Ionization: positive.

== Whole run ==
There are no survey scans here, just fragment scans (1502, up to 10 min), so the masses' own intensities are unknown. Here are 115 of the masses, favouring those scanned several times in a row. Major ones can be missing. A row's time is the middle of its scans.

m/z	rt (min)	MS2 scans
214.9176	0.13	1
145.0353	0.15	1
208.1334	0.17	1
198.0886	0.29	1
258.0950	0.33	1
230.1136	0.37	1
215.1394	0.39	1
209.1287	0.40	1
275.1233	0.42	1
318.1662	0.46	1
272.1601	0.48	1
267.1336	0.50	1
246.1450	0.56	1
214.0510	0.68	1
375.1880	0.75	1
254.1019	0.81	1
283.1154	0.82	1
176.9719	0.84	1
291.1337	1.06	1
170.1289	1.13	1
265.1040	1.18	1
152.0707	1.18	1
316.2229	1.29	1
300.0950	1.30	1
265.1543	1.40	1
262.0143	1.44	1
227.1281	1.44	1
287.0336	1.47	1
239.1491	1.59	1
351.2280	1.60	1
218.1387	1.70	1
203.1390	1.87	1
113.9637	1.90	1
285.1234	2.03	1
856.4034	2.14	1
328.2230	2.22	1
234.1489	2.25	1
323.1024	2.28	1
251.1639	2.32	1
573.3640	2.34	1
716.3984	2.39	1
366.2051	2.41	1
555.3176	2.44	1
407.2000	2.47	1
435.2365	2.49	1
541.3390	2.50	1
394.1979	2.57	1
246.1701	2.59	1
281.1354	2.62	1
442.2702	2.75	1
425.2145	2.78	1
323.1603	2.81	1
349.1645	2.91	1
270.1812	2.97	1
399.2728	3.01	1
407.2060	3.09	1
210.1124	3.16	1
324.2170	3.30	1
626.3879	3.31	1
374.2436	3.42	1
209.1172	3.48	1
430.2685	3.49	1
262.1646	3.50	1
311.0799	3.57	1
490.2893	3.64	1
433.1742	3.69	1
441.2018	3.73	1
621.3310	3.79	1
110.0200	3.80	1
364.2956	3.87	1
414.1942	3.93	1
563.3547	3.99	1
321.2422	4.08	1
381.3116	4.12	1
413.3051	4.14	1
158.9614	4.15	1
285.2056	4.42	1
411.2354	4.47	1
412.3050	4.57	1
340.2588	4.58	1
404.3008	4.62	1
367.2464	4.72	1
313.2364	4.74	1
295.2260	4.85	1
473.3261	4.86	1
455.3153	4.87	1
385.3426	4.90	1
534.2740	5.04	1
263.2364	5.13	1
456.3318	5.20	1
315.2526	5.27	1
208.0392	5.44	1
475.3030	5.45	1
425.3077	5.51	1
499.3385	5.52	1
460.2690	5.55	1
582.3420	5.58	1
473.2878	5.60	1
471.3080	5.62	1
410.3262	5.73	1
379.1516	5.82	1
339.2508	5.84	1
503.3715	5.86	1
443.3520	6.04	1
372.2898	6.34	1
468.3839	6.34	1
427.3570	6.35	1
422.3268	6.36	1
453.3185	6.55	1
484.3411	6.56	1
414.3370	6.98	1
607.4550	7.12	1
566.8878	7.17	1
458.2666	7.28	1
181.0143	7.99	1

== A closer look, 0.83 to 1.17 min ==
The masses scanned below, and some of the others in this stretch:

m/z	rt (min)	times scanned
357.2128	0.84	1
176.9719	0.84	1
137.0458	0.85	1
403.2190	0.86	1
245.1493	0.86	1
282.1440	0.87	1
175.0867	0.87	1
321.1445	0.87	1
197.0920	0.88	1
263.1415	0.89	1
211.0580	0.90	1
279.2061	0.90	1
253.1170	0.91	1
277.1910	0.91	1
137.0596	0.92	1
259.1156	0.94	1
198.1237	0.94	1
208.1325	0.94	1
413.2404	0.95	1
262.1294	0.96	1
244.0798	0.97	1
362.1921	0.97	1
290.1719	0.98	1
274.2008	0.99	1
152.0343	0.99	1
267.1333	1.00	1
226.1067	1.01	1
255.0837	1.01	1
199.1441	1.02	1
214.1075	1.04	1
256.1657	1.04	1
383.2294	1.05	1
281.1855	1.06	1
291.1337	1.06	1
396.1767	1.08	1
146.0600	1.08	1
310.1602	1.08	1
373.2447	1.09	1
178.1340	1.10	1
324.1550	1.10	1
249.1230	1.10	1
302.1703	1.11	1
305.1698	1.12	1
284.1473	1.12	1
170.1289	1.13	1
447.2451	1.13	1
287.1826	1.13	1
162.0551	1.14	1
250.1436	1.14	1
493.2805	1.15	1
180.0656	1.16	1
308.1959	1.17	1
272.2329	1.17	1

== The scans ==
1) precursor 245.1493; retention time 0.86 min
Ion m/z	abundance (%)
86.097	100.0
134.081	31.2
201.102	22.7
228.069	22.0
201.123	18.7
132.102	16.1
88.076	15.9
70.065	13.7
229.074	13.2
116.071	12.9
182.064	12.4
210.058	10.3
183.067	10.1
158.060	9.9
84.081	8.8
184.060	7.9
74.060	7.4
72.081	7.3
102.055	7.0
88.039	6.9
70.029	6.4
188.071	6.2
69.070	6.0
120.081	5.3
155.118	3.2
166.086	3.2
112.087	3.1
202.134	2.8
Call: Likely formula C11H20N2O4 ([M+H]+, ion C11H21N2O4+). Estimated probability 0.78. Class: Carboxylic acids and derivatives.
Peaks:
  201.123 = C9H17N2O3+
  134.081 = C5H12NO3+
  132.102 = C6H14NO2+
  120.081 = C8H10N+
  116.071 = C5H10NO2+
  102.055 = C4H8NO2+
  88.076 = C4H10NO+
  88.039 = C3H6NO2+
  86.097 = C5H12N+
  84.081 = C5H10N+
  74.060 = C3H8NO+
  72.081 = C4H10N+
  70.065 = C4H8N+
  70.029 = C3H4NO+
  69.070 = C5H9+
Ranked candidates for C11H20N2O4 [M+H]+:
  CC(C)CC(N)C(=O)N1CC(O)CC1C(=O)O 0.14
  isoleucyl-hydroxyproline, CCC(C)C(N)C(=O)N1CC(O)CC1C(=O)O 0.08
  not listed 0.78

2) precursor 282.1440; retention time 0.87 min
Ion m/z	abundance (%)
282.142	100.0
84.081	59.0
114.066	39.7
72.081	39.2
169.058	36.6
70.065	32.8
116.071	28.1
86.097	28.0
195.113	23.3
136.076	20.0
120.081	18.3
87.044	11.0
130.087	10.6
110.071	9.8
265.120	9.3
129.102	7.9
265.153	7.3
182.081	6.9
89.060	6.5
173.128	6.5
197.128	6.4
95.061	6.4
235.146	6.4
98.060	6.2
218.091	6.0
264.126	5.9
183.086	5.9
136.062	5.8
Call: Candidate ion formulas, none certain: C13H20N3O4+, score 0.74. The first would be C13H19N3O4 as [M+H]+. Assuming C13H20N3O4+: peaks explained: 265.120 C13H17N2O4+, 218.091 C11H12N3O2+, 197.128 C10H17N2O2+, 195.113 C10H15N2O2+, 182.081 C9H12NO3+, 173.128 C8H17N2O2+, 136.076 C8H10NO+, 130.087 C6H12NO2+, 129.102 C6H13N2O+, 120.081 C8H10N+, 116.071 C5H10NO2+, 114.066 C4H8N3O+, 110.071 C5H8N3+, 98.060 C5H8NO+, 95.061 C5H7N2+, 89.060 C4H9O2+, 87.044 C4H7O2+, 86.097 C5H12N+, 84.081 C5H10N+, 72.081 C4H10N+, 70.065 C4H8N+.

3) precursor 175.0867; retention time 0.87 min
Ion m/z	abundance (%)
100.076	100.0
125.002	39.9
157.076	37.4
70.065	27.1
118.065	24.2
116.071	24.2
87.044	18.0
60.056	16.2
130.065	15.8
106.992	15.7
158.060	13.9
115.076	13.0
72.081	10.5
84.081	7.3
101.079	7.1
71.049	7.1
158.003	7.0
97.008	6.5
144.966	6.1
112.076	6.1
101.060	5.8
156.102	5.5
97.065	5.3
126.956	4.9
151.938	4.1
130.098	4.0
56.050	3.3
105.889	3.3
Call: Likely formula C10H10N2O ([M+H]+, ion C10H11N2O+).

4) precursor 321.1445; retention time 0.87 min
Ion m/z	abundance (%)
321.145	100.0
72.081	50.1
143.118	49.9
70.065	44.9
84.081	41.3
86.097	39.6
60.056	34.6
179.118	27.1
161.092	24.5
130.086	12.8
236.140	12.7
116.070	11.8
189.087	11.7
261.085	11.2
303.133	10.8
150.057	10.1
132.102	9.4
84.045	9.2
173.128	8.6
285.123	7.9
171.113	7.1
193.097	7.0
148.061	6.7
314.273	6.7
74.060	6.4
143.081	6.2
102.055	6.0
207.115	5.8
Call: Best ion formula, uncertain: C16H21N2O5+. Estimated probability 0.89.
Peaks:
  321.145 = precursor
  303.133 = C16H19N2O4+
  285.123 = C16H17N2O3+
  236.140 = C14H20O3+•
  193.097 = C10H13N2O2+
  189.087 = C7H13N2O4+
  179.118 = C10H15N2O+
  173.128 = C8H17N2O2+
  171.113 = C8H15N2O2+
  161.092 = C6H13N2O3+
  148.061 = C5H10NO4+
  143.118 = C7H15N2O+
  143.081 = C6H11N2O2+
  132.102 = C6H14NO2+
  130.086 = C6H12NO2+
  116.070 = C5H10NO2+
  102.055 = C4H8NO2+
  86.097 = C5H12N+
  84.081 = C5H10N+
  84.045 = C4H6NO+
  74.060 = C3H8NO+
  72.081 = C4H10N+
  70.065 = C4H8N+

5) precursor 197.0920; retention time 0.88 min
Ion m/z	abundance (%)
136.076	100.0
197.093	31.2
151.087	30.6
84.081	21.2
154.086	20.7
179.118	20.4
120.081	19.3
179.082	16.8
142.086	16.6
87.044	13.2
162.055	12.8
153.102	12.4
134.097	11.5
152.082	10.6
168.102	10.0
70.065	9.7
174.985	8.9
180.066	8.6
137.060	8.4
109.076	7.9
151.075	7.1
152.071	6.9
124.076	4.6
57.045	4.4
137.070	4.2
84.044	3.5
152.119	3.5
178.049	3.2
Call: Composition C9H13N2O3+; not identified further. Estimated probability 0.90.
Peaks:
  197.093 = precursor
  180.066 = C9H10NO3+
  179.082 = C9H11N2O2+
  162.055 = C9H8NO2+
  154.086 = C8H12NO2+
  153.102 = C8H13N2O+
  152.071 = C8H10NO2+
  151.087 = C8H11N2O+
  142.086 = C7H12NO2+
  137.070 = C7H9N2O+
  137.060 = C8H9O2+
  136.076 = C8H10NO+
  124.076 = C7H10NO+
  120.081 = C8H10N+
  109.076 = C6H9N2+
  87.044 = C4H7O2+
  84.081 = C5H10N+
  70.065 = C4H8N+
  57.045 = C2H5N2+

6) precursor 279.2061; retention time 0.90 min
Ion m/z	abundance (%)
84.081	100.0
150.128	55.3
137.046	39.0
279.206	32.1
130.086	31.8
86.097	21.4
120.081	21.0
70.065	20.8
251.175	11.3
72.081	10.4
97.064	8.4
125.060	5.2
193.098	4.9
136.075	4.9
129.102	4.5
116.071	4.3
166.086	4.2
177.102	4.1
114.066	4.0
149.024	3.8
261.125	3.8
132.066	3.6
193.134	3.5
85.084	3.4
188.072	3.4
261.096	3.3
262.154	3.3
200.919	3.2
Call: Composition C16H27N2O2+; not identified further. Estimated probability 0.99. Class: Carboxylic acids and derivatives.
Peaks:
  279.206 = precursor
  251.175 = C14H23N2O2+
  193.098 = C10H13N2O2+
  177.102 = C10H13N2O+
  166.086 = C9H12NO2+
  150.128 = C10H16N+
  136.075 = C8H10NO+
  130.086 = C6H12NO2+
  129.102 = C6H13N2O+
  125.060 = C7H9O2+
  120.081 = C8H10N+
  116.071 = C5H10NO2+
  97.064 = C6H9O+
  86.097 = C5H12N+
  84.081 = C5H10N+
  72.081 = C4H10N+
  70.065 = C4H8N+

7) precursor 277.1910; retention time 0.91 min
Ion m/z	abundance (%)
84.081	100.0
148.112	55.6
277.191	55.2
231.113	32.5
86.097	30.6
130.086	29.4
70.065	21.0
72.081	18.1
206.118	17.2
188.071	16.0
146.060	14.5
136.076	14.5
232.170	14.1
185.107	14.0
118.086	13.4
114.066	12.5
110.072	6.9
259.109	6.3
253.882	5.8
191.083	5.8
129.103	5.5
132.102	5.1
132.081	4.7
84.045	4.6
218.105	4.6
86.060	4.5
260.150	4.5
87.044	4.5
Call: Composition C16H25N2O2+; not identified further. Estimated probability 0.99.
Peaks:
  277.191 = precursor
  232.170 = C15H22NO+
  206.118 = C12H16NO2+
  191.083 = C10H11N2O2+
  148.112 = C10H14N+
  146.060 = C9H8NO+
  136.076 = C8H10NO+
  132.102 = C6H14NO2+
  132.081 = C9H10N+
  130.086 = C6H12NO2+
  129.103 = C6H13N2O+
  118.086 = C5H12NO2+
  87.044 = C4H7O2+
  86.097 = C5H12N+
  86.060 = C4H8NO+
  84.081 = C5H10N+
  84.045 = C4H6NO+
  72.081 = C4H10N+
  70.065 = C4H8N+

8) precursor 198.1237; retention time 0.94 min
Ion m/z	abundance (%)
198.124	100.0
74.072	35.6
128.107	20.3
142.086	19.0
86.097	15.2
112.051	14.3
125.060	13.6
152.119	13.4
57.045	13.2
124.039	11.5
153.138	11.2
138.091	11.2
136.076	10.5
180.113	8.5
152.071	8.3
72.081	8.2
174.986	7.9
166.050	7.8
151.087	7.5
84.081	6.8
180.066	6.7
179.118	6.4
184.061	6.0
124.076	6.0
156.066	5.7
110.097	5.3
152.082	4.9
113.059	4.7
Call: Composition C9H16N3O2+; not identified further. Estimated probability 0.92.
Peaks:
  198.124 = precursor
  180.113 = C9H14N3O+
  152.119 = C8H14N3+
  152.082 = C7H10N3O+
  152.071 = C8H10NO2+
  151.087 = C8H11N2O+
  142.086 = C7H12NO2+
  138.091 = C8H12NO+
  136.076 = C8H10NO+
  128.107 = C7H14NO+
  125.060 = C7H9O2+
  124.076 = C7H10NO+
  124.039 = C6H6NO2+
  112.051 = C4H6N3O+
  110.097 = C7H12N+
  86.097 = C5H12N+
  84.081 = C5H10N+
  72.081 = C4H10N+
  57.045 = C2H5N2+

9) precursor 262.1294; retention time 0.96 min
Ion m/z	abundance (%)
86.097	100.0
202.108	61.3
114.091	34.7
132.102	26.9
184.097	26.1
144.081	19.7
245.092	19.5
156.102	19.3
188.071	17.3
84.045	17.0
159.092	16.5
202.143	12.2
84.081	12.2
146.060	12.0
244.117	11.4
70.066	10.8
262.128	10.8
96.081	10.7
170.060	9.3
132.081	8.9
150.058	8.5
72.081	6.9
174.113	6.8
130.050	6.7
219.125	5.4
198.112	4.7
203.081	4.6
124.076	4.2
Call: Likely formula C11H19NO6 ([M+H]+, ion C11H20NO6+). Estimated probability 0.71.
Peaks:
  262.128 = precursor
  244.117 = C11H18NO5+
  202.108 = C9H16NO4+
  198.112 = C10H16NO3+
  184.097 = C9H14NO3+
  174.113 = C8H16NO3+
  156.102 = C8H14NO2+
  146.060 = C9H8NO+
  144.081 = C10H10N+
  132.102 = C6H14NO2+
  132.081 = C9H10N+
  130.050 = C5H8NO3+
  124.076 = C7H10NO+
  114.091 = C6H12NO+
  96.081 = C6H10N+
  86.097 = C5H12N+
  84.081 = C5H10N+
  84.045 = C4H6NO+
  72.081 = C4H10N+
  70.066 = C4H8N+

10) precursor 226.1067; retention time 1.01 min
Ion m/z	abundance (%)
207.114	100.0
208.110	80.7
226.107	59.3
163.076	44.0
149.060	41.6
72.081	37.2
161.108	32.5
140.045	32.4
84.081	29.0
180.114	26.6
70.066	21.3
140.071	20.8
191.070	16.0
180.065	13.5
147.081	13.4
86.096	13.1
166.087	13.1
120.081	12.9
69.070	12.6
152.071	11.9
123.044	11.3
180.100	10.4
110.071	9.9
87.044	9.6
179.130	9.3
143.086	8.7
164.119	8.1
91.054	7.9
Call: Best ion formula, uncertain: C11H16NO4+. This ion alone may not settle the call. Estimated probability 0.68.
Peaks:
  226.107 = precursor
  191.070 = C11H11O3+
  180.065 = C9H10NO3+
  166.087 = C9H12NO2+
  163.076 = C10H11O2+
  152.071 = C8H10NO2+
  149.060 = C9H9O2+
  147.081 = C10H11O+
  123.044 = C7H7O2+
  91.054 = C7H7+
  87.044 = C4H7O2+
  69.070 = C5H9+

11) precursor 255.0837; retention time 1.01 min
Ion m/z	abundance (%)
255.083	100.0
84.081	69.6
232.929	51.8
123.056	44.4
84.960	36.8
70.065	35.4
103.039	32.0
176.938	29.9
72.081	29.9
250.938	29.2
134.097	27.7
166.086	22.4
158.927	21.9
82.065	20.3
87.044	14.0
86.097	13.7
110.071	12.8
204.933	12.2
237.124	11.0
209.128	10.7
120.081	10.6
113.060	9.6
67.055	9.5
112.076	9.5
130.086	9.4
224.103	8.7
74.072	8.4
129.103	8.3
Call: Small ions: 134.097 C9H12N+, 123.056 C6H7N2O+, 110.071 C5H8N3+, 103.039 C4H7O3+, 87.044 C4H7O2+, 84.081 C5H10N+, 82.065 C5H8N+, 74.072 C2H8N3+, 72.081 C4H10N+, 70.065 C4H8N+, 67.055 C5H7+.

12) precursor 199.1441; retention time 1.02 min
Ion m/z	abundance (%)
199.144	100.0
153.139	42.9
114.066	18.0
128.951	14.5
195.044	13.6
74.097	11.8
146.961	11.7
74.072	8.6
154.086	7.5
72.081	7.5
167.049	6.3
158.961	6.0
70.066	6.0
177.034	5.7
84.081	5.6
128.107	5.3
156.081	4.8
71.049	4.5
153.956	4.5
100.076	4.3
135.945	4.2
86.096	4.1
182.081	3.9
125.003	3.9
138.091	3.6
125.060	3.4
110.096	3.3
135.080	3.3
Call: Composition C10H19N2O2+; not identified further. This ion alone may not settle the call. Estimated probability 0.97.
Peaks:
  199.144 = precursor
  154.086 = C8H12NO2+
  153.139 = C9H17N2+
  138.091 = C8H12NO+
  135.080 = C9H11O+
  128.107 = C7H14NO+
  125.060 = C7H9O2+
  110.096 = C7H12N+
  100.076 = C5H10NO+
  86.096 = C5H12N+
  84.081 = C5H10N+
  74.097 = C4H12N+
  72.081 = C4H10N+
  71.049 = C4H7O+
  70.066 = C4H8N+

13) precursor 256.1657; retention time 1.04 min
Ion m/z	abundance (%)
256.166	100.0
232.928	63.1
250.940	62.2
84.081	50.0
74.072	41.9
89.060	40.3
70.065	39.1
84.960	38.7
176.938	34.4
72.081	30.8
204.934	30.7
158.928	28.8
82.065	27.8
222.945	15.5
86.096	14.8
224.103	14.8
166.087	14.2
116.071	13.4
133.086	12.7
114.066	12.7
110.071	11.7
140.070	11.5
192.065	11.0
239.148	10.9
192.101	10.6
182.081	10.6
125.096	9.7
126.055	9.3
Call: Composition C12H22N3O3+; not identified further. This ion alone may not settle the call. Estimated probability 0.98.
Peaks:
  256.166 = precursor
  192.101 = C11H14NO2+
  182.081 = C9H12NO3+
  166.087 = C9H12NO2+
  140.070 = C7H10NO2+
  126.055 = C6H8NO2+
  125.096 = C8H13O+
  116.071 = C5H10NO2+
  114.066 = C4H8N3O+
  110.071 = C5H8N3+
  86.096 = C5H12N+
  84.081 = C5H10N+
  82.065 = C5H8N+
  72.081 = C4H10N+
  70.065 = C4H8N+

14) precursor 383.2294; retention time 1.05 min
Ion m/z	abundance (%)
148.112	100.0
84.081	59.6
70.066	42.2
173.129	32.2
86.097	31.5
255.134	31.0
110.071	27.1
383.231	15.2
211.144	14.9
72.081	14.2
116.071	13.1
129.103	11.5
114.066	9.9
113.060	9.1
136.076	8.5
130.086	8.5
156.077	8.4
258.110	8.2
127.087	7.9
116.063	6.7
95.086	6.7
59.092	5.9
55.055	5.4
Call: Best ion formula, uncertain: C18H31N4O5+. This ion alone may not settle the call. Estimated probability 0.53.
Peaks:
  383.231 = precursor
  258.110 = C10H16N3O5+
  255.134 = C12H19N2O4+
  211.144 = C11H19N2O2+
  173.129 = C8H17N2O2+
  156.077 = C6H10N3O2+
  148.112 = C10H14N+
  136.076 = C8H10NO+
  130.086 = C6H12NO2+
  129.103 = C6H13N2O+
  127.087 = C6H11N2O+
  116.071 = C5H10NO2+
  114.066 = C4H8N3O+
  113.060 = C6H9O2+
  110.071 = C5H8N3+
  95.086 = C7H11+
  86.097 = C5H12N+
  84.081 = C5H10N+
  72.081 = C4H10N+
  70.066 = C4H8N+
  55.055 = C4H7+

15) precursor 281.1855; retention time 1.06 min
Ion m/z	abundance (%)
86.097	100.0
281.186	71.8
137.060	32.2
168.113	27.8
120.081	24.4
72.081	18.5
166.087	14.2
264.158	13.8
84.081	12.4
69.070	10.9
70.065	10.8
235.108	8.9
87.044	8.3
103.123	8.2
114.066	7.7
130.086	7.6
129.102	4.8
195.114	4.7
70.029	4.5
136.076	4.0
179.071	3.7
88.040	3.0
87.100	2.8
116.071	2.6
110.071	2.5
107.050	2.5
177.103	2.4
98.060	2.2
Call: Likely formula C15H24N2O3 ([M+H]+, ion C15H25N2O3+). Estimated probability 0.95.
Peaks:
  281.186 = precursor
  264.158 = C15H22NO3+
  195.114 = C10H15N2O2+
  166.087 = C9H12NO2+
  137.060 = C8H9O2+
  130.086 = C6H12NO2+
  129.102 = C6H13N2O+
  120.081 = C8H10N+
  103.123 = C5H15N2+
  87.044 = C4H7O2+
  86.097 = C5H12N+
  84.081 = C5H10N+
  72.081 = C4H10N+
  70.065 = C4H8N+
  70.029 = C3H4NO+
  69.070 = C5H9+
Ranked candidates for C15H24N2O3 [M+H]+:
  COc1cc(CCC(=O)NCCCCCN)ccc1O (in silico) 0.19
  not listed 0.81

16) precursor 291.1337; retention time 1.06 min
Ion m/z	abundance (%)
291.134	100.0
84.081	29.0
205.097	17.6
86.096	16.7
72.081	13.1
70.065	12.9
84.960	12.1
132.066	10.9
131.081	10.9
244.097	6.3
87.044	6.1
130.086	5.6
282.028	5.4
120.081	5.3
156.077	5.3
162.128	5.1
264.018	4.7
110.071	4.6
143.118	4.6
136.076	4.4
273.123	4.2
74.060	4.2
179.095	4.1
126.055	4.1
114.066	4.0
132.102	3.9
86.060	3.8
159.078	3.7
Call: Likely formula C15H18N2O4 ([M+H]+, ion C15H19N2O4+). Estimated probability 0.70.
Peaks:
  291.134 = precursor
  273.123 = C15H17N2O3+
  244.097 = C14H14NO3+
  205.097 = C11H13N2O2+
  179.095 = C10H13NO2+•
  162.128 = C11H16N+
  143.118 = C7H15N2O+
  136.076 = C8H10NO+
  132.102 = C6H14NO2+
  132.066 = C5H10NO3+
  131.081 = C5H11N2O2+
  130.086 = C6H12NO2+
  126.055 = C6H8NO2+
  120.081 = C8H10N+
  87.044 = C4H7O2+
  86.096 = C5H12N+
  86.060 = C4H8NO+
  84.081 = C5H10N+
  74.060 = C3H8NO+
  72.081 = C4H10N+
  70.065 = C4H8N+

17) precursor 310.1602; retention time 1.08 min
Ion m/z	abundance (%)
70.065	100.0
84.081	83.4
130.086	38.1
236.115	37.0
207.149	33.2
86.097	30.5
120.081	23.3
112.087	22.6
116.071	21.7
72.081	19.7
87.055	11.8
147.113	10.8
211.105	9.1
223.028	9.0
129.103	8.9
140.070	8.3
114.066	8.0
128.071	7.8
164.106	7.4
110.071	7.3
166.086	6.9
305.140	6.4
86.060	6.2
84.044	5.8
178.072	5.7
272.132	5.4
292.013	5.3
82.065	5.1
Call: Small ions: 147.113 C6H15N2O2+, 129.103 C6H13N2O+, 128.071 C6H10NO2+, 120.081 C8H10N+, 116.071 C5H10NO2+, 114.066 C4H8N3O+, 112.087 C5H10N3+, 110.071 C5H8N3+, 87.055 C3H7N2O+, 86.097 C5H12N+, 86.060 C4H8NO+, 84.081 C5H10N+, 84.044 C4H6NO+, 82.065 C5H8N+, 72.081 C4H10N+, 70.065 C4H8N+.

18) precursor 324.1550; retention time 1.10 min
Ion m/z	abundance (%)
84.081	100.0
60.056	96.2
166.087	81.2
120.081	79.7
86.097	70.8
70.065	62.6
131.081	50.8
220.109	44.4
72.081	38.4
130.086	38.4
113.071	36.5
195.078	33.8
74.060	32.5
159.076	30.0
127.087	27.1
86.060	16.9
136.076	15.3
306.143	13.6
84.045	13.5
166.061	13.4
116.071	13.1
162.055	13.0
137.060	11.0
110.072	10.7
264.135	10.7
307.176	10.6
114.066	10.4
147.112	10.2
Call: Likely formula C15H21N3O5 ([M+H]+, ion C15H22N3O5+). Estimated probability 0.98.
Peaks:
  306.143 = C15H20N3O4+
  264.135 = C13H18N3O3+
  220.109 = C11H14N3O2+
  166.087 = C9H12NO2+
  166.061 = C7H8N3O2+
  162.055 = C9H8NO2+
  159.076 = C6H11N2O3+
  147.112 = C6H15N2O2+
  137.060 = C8H9O2+
  136.076 = C8H10NO+
  131.081 = C5H11N2O2+
  130.086 = C6H12NO2+
  127.087 = C6H11N2O+
  120.081 = C8H10N+
  116.071 = C5H10NO2+
  114.066 = C4H8N3O+
  113.071 = C5H9N2O+
  110.072 = C5H8N3+
  86.097 = C5H12N+
  86.060 = C4H8NO+
  84.081 = C5H10N+
  84.045 = C4H6NO+
  74.060 = C3H8NO+
  72.081 = C4H10N+
  70.065 = C4H8N+
Ranked candidates for C15H21N3O5 [M+H]+:
  Gly-Thr-Phe, CC(O)C(NC(=O)CN)C(=O)NC(Cc1ccccc1)C(=O)O 0.35
  Thr-Gly-Phe, CC(O)C(N)C(=O)NCC(=O)NC(Cc1ccccc1)C(=O)O 0.08
  not listed 0.57

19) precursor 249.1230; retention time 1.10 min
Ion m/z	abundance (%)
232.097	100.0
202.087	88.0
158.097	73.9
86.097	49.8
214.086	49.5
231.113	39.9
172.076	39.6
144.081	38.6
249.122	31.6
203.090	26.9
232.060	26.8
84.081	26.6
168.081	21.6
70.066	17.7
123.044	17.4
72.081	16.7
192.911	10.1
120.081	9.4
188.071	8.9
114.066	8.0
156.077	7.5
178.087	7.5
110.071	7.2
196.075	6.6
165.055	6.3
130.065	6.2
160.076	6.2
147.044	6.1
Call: Composition C13H17N2O3+; not identified further. Estimated probability 0.99.
Peaks:
  249.122 = precursor
  232.097 = C13H14NO3+
  231.113 = C13H15N2O2+
  214.086 = C13H12NO2+
  202.087 = C12H12NO2+
  196.075 = C13H10NO+
  188.071 = C11H10NO2+
  178.087 = C10H12NO2+
  172.076 = C11H10NO+
  168.081 = C12H10N+
  165.055 = C9H9O3+
  160.076 = C10H10NO+
  158.097 = C11H12N+
  147.044 = C9H7O2+
  144.081 = C10H10N+
  130.065 = C9H8N+
  123.044 = C7H7O2+
  120.081 = C8H10N+
  86.097 = C5H12N+
  84.081 = C5H10N+
  72.081 = C4H10N+
  70.066 = C4H8N+

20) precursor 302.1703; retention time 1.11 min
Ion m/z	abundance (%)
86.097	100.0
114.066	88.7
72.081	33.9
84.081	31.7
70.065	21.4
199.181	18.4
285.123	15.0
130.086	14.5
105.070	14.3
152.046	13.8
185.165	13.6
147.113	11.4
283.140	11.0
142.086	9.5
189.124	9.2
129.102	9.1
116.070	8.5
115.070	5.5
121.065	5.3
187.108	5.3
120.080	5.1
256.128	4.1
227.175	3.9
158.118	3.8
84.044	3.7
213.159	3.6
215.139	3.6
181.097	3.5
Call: Best ion formula, uncertain: C13H24N3O5+. Estimated probability 0.55.
Peaks:
  199.181 = C11H23N2O+
  189.124 = C8H17N2O3+
  187.108 = C8H15N2O3+
  185.165 = C10H21N2O+
  152.046 = C6H6N3O2+
  147.113 = C6H15N2O2+
  142.086 = C7H12NO2+
  130.086 = C6H12NO2+
  129.102 = C6H13N2O+
  121.065 = C8H9O+
  120.080 = C8H10N+
  114.066 = C4H8N3O+
  105.070 = C8H9+
  86.097 = C5H12N+
  84.081 = C5H10N+
  72.081 = C4H10N+
  70.065 = C4H8N+

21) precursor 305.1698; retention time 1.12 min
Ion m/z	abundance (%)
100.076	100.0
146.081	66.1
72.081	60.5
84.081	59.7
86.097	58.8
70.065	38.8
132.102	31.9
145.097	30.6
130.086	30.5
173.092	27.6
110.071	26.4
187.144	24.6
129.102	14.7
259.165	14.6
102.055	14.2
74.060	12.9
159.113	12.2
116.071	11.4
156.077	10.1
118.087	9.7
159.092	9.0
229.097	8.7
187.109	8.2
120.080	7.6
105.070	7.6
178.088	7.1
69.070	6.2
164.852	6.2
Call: Likely formula C13H24N2O6 ([M+H]+, ion C13H25N2O6+). Estimated probability 0.76. Class: Carboxylic acids and derivatives.
Peaks:
  259.165 = C12H23N2O4+
  187.144 = C9H19N2O2+
  173.092 = C7H13N2O3+
  159.113 = C7H15N2O2+
  159.092 = C10H11N2+
  146.081 = C6H12NO3+
  145.097 = C6H13N2O2+
  132.102 = C6H14NO2+
  130.086 = C6H12NO2+
  129.102 = C6H13N2O+
  120.080 = C8H10N+
  118.087 = C5H12NO2+
  116.071 = C5H10NO2+
  105.070 = C8H9+
  102.055 = C4H8NO2+
  100.076 = C5H10NO+
  86.097 = C5H12N+
  84.081 = C5H10N+
  74.060 = C3H8NO+
  72.081 = C4H10N+
  70.065 = C4H8N+
  69.070 = C5H9+

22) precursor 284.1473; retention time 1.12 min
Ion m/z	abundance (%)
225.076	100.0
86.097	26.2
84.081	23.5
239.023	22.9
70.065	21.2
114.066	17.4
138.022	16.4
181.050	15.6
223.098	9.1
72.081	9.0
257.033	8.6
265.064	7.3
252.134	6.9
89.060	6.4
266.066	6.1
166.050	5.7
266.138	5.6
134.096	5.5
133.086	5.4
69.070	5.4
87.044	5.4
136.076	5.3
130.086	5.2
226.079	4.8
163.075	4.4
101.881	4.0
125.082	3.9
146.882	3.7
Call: Likely formula C14H22NO5 ([M]+, ion C14H22NO5+). Estimated probability 0.89.
Peaks:
  266.138 = C14H20NO4+
  225.076 = C11H13O5+
  223.098 = C12H15O4+
  181.050 = C9H9O4+
  166.050 = C8H8NO3+
  163.075 = C10H11O2+
  136.076 = C8H10NO+
  134.096 = C9H12N+
  133.086 = C6H13O3+
  130.086 = C6H12NO2+
  89.060 = C4H9O2+
  87.044 = C4H7O2+
  86.097 = C5H12N+
  84.081 = C5H10N+
  72.081 = C4H10N+
  70.065 = C4H8N+
  69.070 = C5H9+
Ranked candidates for C14H22NO5 [M]+:
  COc1cc(C(=O)OCC[N+](C)(C)C)cc(OC)c1O (in silico) 0.21
  not listed 0.79

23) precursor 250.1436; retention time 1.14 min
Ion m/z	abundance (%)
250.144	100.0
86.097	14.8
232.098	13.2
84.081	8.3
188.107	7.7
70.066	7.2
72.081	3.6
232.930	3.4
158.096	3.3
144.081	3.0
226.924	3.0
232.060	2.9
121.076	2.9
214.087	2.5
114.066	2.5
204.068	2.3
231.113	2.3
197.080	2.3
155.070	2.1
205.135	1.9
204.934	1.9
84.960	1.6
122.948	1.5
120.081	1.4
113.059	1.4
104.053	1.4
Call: Composition C14H20NO3+; not identified further. Estimated probability 0.97.
Peaks:
  250.144 = precursor
  188.107 = C12H14NO+
  158.096 = C11H12N+
  155.070 = C8H11O3+
  144.081 = C10H10N+
  120.081 = C8H10N+
  113.059 = C6H9O2+
  86.097 = C5H12N+
  84.081 = C5H10N+
  72.081 = C4H10N+
  70.066 = C4H8N+

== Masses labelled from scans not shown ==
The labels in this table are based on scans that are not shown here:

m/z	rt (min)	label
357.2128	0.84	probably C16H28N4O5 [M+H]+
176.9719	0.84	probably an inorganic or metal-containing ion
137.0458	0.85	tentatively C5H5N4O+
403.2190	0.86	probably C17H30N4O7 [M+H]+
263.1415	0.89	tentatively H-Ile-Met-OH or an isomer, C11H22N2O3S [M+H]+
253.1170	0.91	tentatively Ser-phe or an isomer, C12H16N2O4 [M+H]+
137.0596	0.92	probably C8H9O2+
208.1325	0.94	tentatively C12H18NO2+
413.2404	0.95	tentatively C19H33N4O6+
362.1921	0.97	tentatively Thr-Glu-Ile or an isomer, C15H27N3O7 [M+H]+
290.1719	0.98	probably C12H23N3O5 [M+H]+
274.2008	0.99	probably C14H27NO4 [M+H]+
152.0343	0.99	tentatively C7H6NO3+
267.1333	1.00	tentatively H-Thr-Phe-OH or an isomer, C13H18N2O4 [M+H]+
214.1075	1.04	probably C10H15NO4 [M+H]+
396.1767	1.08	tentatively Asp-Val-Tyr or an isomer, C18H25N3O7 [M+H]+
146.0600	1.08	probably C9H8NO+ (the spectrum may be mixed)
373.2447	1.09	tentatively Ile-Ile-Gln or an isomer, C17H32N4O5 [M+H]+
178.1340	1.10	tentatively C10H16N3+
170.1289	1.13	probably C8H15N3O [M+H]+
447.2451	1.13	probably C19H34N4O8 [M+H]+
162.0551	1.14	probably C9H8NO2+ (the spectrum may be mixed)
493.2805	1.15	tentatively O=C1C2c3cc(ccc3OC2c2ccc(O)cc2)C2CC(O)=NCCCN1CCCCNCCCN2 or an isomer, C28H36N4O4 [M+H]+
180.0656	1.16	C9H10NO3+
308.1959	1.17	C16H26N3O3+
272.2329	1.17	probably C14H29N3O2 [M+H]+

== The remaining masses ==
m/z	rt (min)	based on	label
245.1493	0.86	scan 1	probably C11H20N2O4 [M+H]+
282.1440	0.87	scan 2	unknown
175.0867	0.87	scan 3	probably C10H10N2O [M+H]+
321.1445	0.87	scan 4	tentatively C16H21N2O5+
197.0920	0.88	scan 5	C9H13N2O3+
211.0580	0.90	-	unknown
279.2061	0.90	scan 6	C16H27N2O2+
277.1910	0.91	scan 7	C16H25N2O2+
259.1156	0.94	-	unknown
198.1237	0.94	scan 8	C9H16N3O2+
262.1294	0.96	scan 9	probably C11H19NO6 [M+H]+
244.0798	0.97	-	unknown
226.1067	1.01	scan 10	tentatively C11H16NO4+
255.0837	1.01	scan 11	unknown
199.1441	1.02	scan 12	probably C10H19N2O2+
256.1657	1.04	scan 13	probably C12H22N3O3+
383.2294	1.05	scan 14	tentatively C18H31N4O5+
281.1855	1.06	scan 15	probably C15H24N2O3 [M+H]+
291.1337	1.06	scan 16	probably C15H18N2O4 [M+H]+
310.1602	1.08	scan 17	unknown
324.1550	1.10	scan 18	probably C15H21N3O5 [M+H]+
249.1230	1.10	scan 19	C13H17N2O3+
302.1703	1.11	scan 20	tentatively C13H24N3O5+
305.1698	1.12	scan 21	probably C13H24N2O6 [M+H]+
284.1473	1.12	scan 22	probably C14H22NO5 [M]+
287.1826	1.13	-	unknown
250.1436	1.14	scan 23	C14H20NO3+